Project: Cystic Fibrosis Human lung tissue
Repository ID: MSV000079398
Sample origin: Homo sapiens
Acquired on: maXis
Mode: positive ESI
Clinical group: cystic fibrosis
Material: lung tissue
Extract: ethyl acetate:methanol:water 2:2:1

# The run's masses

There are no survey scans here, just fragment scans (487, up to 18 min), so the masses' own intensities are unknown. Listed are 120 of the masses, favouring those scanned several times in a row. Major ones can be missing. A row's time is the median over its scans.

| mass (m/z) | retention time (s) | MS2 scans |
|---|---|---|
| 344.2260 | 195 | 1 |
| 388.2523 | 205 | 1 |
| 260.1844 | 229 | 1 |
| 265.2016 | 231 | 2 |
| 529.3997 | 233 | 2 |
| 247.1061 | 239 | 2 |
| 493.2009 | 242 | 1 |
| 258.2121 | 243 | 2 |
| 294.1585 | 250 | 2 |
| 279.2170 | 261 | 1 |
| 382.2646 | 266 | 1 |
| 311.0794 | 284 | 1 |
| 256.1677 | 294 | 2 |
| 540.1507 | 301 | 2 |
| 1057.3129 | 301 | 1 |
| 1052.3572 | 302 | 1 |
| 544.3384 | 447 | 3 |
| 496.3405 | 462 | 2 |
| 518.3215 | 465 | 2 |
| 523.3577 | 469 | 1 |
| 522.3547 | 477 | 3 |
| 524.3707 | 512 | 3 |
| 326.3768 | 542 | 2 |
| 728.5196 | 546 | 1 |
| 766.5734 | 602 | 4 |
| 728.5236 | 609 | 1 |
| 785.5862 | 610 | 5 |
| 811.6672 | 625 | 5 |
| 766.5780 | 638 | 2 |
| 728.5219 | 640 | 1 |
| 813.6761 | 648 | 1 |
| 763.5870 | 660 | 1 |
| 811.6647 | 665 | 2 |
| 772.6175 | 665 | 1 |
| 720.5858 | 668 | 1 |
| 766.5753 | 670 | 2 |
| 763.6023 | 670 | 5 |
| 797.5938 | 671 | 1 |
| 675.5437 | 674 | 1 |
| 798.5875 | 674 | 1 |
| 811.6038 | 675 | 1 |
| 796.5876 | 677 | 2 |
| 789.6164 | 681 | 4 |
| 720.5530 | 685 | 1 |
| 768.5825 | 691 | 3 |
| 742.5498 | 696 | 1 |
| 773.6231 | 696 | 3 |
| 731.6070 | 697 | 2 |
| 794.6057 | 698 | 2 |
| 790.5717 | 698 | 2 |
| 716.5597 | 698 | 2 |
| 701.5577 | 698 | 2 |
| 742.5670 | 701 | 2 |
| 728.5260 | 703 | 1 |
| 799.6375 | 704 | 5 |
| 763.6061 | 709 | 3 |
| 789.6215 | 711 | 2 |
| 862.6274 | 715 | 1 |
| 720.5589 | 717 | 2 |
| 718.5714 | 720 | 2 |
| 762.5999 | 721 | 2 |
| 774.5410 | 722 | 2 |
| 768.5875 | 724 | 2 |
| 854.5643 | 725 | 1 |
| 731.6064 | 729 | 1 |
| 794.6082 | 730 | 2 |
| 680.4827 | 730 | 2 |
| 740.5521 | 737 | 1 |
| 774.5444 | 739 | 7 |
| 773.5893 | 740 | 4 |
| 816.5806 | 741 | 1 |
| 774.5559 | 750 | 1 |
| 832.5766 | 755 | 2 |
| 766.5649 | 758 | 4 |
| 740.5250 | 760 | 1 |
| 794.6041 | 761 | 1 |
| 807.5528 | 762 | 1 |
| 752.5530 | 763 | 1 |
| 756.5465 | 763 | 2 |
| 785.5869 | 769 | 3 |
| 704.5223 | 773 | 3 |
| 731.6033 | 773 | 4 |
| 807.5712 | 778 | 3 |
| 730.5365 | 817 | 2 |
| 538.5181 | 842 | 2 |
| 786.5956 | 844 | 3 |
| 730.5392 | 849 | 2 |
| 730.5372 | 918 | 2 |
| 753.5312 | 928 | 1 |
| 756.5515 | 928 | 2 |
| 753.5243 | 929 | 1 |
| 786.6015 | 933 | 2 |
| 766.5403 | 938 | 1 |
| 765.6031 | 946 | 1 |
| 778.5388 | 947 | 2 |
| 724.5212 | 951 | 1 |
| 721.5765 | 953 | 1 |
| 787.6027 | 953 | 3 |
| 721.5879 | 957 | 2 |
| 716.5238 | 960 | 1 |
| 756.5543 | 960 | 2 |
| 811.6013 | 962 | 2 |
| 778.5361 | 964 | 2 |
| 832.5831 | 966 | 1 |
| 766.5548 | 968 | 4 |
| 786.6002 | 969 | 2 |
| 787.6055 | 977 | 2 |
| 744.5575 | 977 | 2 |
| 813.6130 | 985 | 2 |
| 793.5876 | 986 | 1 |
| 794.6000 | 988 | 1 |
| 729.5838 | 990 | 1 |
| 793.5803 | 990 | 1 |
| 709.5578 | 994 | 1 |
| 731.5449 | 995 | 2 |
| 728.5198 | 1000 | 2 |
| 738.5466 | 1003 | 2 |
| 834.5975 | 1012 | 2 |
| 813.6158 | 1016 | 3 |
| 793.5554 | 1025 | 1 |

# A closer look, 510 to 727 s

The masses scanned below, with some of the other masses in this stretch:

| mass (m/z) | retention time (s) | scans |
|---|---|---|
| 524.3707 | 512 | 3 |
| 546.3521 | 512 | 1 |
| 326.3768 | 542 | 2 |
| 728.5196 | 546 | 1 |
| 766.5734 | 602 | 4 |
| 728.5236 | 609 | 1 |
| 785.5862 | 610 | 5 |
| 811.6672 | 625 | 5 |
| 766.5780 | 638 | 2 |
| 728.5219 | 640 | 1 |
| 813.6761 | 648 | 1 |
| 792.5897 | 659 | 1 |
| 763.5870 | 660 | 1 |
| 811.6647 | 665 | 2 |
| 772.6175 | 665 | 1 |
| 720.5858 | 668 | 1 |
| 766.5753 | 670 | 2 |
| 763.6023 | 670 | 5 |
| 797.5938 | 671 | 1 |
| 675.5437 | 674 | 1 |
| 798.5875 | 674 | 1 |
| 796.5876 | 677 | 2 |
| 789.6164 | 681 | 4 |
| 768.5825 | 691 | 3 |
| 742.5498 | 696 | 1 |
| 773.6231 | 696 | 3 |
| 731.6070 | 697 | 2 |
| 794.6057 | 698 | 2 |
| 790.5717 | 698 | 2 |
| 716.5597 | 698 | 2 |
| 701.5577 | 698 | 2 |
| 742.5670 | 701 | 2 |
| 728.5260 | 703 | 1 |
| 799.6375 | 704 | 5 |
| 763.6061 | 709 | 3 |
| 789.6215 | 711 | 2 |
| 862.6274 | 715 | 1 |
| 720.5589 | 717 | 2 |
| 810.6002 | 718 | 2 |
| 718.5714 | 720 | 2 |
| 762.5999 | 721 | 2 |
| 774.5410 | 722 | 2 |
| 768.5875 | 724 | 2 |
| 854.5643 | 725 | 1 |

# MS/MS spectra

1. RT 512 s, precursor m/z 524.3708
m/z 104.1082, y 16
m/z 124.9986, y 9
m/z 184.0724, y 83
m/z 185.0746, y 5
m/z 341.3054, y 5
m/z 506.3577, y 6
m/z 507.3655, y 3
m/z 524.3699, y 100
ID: Level 3: LPC 18:0 | C26H54NO7P | [M+H]+. Branching and the place of the chain on the backbone are not determined.
Assigned peaks:
104.1082: C5H14NO+
341.3054: C21H41O3+
506.3577: C26H53NO6P+
524.3699: C26H55NO7P+ precursor

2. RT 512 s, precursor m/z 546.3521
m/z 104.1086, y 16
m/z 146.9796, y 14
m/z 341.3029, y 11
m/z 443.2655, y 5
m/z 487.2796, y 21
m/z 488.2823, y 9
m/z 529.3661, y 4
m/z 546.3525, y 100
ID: Elutes with scan 1, and together they fit one molecule, C26H54NO7P, as [M+H]+ there and [M+Na]+ here. LPC 18:0, C26H54NO7P, [M+Na]+ (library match).
Assigned peaks:
104.1086: C5H14NO+
341.3029: C21H41O3+
487.2796: C23H45NaO7P+
546.3525: C26H54NNaO7P+ precursor

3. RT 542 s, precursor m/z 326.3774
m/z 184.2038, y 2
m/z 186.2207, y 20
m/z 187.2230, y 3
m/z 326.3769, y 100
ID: [M]+ of C22H48N: Didecyl-dimethylammonium, CCCCCCCCCC[N+](C)(C)CCCCCCCCCC, or an isomer much like it. Class: Organonitrogen compounds.
Assigned peaks:
184.2038: C12H26N+
186.2207: C12H28N+
326.3769: C22H48N+ precursor

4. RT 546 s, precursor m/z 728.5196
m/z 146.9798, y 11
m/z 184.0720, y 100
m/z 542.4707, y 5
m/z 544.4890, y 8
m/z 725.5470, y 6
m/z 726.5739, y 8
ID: Likely formula C40H74NO8P ([M+H]+, ion C40H75NO8P+).

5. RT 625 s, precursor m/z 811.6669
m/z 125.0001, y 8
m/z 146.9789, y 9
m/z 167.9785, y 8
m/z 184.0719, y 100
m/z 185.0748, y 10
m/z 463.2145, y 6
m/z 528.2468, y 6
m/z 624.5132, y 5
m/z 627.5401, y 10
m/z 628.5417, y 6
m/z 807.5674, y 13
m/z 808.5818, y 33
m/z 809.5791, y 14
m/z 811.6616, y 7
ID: Likely formula C47H91N2O6P ([M+H]+, ion C47H92N2O6P+). Class: Sphingolipids.
Assigned peaks:
628.5417: C37H75NO4P+
811.6616: C47H92N2O6P+ precursor

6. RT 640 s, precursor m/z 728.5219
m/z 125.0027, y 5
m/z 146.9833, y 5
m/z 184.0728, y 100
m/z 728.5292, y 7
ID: Lipid PC 32:3 (C40H74NO8P, [M+H]+); chains and positions are not fixed.
Assigned peaks:
146.9833: C4H4O4P+
728.5292: C40H75NO8P+ precursor

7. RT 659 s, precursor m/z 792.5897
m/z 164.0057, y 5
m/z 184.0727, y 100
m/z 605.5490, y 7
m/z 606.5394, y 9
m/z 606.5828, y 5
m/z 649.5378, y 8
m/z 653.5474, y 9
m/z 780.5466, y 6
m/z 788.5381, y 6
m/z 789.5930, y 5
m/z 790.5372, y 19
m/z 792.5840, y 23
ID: ether phosphatidylcholine; PC O-38:6; C46H82NO7P; [M+H]+.
Assigned peaks:
605.5490: C39H73O4+
606.5828: C39H76NO3+
792.5840: C46H83NO7P+ precursor

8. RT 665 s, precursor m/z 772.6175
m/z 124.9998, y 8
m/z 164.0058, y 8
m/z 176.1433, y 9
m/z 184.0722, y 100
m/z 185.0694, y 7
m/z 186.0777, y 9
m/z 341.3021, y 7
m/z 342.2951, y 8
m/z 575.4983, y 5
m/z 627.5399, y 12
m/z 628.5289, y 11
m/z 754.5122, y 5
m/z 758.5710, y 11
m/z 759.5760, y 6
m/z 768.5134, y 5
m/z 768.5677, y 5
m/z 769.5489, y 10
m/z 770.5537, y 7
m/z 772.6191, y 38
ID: [M+H]+ of PC O-36:2, C44H86NO7P (rule-based lipid annotation). Only the total of carbons and double bonds is known.
Assigned peaks:
176.1433: C12H18N+
341.3021: C21H41O3+
575.4983: C37H67O4+
772.6191: C44H87NO7P+ precursor

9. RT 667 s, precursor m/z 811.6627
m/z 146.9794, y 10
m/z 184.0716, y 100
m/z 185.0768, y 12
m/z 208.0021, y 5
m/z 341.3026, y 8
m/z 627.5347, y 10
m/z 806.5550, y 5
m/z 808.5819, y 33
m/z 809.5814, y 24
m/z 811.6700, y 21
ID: Likely formula C47H91N2O6P ([M+H]+, ion C47H92N2O6P+).
Assigned peaks:
341.3026: C21H41O3+
811.6700: C47H92N2O6P+ precursor

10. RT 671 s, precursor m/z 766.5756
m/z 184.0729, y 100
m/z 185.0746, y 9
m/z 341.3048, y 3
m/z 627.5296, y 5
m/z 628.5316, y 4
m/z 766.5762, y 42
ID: Composition C44H81NO7P+; not identified further.
Assigned peaks:
628.5316: C40H70NO4+
766.5762: C44H81NO7P+ precursor

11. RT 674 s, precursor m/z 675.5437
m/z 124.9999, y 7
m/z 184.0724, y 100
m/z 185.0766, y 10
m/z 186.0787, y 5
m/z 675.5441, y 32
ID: Likely formula C37H75N2O6P ([M+H]+, ion C37H76N2O6P+). Class: Sphingolipids.

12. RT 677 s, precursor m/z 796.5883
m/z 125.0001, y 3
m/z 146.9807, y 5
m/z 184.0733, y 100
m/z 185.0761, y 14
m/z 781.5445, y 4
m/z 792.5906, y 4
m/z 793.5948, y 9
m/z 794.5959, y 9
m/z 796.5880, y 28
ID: Tentative composition C45H83NO8P+.

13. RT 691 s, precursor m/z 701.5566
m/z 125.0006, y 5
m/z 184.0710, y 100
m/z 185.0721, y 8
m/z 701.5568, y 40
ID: Lipid SM 34:2;O2 (C39H77N2O6P, [M+H]+); chains and positions are not fixed.

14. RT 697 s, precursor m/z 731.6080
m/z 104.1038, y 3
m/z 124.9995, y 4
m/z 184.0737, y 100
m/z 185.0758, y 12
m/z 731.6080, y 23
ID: Lipid: SM 36:1;O2 (C41H83N2O6P, [M+H]+).

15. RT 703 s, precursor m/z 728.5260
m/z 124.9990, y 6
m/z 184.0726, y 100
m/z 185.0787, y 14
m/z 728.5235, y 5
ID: Likely formula C40H74NO8P ([M+H]+, ion C40H75NO8P+).

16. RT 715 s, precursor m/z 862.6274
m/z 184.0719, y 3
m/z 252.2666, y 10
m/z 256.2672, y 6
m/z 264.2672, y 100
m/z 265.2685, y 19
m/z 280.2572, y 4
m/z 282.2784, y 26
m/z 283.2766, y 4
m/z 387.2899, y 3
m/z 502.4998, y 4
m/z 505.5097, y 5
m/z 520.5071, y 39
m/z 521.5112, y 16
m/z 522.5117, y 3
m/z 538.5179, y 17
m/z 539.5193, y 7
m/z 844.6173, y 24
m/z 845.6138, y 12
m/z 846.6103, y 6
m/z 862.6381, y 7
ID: Hex2Cer 18:1;O2/16:0, C46H87NO13, [M+H]+ (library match). Double-bond positions are not determined.
Assigned peaks:
252.2666: C17H34N+
264.2672: C18H34N+
282.2784: C18H36NO+
502.4998: C34H64NO+
520.5071: C34H66NO2+
538.5179: C34H68NO3+
844.6173: C46H86NO12+

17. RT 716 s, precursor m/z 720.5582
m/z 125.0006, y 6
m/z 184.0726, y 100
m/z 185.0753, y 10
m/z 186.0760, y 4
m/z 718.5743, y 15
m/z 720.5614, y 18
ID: Lipid PC 31:0 (C39H78NO8P, [M+H]+); chains and positions are not fixed.

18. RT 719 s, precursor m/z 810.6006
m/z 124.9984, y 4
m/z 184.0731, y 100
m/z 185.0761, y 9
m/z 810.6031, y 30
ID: PC 38:4, C46H84NO8P, [M+H]+; phosphatidylcholine by its class-specific fragments. Only the total of carbons and double bonds is known.

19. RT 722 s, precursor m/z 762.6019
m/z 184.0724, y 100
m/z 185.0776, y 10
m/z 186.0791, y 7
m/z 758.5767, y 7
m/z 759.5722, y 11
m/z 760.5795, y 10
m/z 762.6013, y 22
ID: Level 3: PC 34:0 | C42H84NO8P | [M+H]+.

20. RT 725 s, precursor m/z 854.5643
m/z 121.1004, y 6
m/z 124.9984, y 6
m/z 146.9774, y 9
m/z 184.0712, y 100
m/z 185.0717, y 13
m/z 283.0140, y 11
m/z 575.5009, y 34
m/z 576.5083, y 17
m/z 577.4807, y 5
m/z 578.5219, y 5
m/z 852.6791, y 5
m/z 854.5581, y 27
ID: Lipid PC 42:10 (C50H80NO8P, [M+H]+); chains and positions are not fixed.
Assigned peaks:
121.1004: C9H13+
283.0140: C15H8O4P+
854.5581: C50H81NO8P+ precursor

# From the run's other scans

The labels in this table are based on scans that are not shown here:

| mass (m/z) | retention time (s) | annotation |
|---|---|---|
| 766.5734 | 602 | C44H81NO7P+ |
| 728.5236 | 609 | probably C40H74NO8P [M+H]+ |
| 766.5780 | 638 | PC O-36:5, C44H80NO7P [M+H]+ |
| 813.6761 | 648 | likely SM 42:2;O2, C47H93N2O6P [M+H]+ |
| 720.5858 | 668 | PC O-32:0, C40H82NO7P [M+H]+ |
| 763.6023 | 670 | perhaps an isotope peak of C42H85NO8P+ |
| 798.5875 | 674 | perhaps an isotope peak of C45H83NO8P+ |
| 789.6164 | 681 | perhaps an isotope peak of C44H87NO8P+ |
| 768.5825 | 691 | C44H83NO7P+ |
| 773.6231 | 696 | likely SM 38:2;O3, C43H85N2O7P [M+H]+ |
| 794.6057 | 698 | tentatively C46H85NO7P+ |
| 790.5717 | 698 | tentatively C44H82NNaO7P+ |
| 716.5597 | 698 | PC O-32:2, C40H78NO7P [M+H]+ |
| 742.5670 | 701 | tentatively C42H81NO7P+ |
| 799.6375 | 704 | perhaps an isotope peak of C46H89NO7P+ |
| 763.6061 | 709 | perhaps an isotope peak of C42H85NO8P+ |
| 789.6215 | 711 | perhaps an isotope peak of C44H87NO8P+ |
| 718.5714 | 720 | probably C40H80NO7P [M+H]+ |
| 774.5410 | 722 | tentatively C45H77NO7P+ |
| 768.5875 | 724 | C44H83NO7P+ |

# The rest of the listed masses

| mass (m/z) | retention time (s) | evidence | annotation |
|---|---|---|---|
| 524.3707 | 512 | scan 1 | LPC 18:0, C26H54NO7P [M+H]+ |
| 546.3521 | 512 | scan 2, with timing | probably [M+Na]+ of the molecule that gives 524.3707 (LPC 18:0) |
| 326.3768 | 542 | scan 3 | Didecyl-dimethylammonium or an isomer, C22H48N [M]+, usually a lab contaminant |
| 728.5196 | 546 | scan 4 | probably C40H74NO8P [M+H]+ |
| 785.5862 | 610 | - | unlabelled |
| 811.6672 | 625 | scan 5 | probably C47H91N2O6P [M+H]+ |
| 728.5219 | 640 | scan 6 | PC 32:3, C40H74NO8P [M+H]+ |
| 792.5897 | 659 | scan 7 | PC O-38:6, C46H82NO7P [M+H]+ |
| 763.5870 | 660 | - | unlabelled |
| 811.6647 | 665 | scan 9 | probably C47H91N2O6P [M+H]+ |
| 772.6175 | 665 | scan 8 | PC O-36:2, C44H86NO7P [M+H]+ |
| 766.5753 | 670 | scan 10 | C44H81NO7P+ |
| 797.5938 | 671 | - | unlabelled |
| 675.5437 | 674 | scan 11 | probably C37H75N2O6P [M+H]+ |
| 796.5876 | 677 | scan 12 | tentatively C45H83NO8P+ |
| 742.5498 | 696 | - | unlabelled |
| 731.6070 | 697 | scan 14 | SM 36:1;O2, C41H83N2O6P [M+H]+ |
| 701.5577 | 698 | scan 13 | SM 34:2;O2, C39H77N2O6P [M+H]+ |
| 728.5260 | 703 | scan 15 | probably C40H74NO8P [M+H]+ |
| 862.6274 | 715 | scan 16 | putatively Hex2Cer 18:1;O2/16:0, C46H87NO13 [M+H]+ |
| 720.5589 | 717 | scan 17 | PC 31:0, C39H78NO8P [M+H]+ |
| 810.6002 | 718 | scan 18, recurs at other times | PC 38:4, C46H84NO8P [M+H]+ (perhaps background, or a peak's tail) |
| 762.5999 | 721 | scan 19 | PC 34:0, C42H84NO8P [M+H]+ |
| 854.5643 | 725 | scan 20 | PC 42:10, C50H80NO8P [M+H]+ |

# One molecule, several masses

- At 512 s, 2 masses probably come from one molecule, LPC 18:0 (C26H54NO7P): 524.3707 [M+H]+ and 546.3521 [M+Na]+.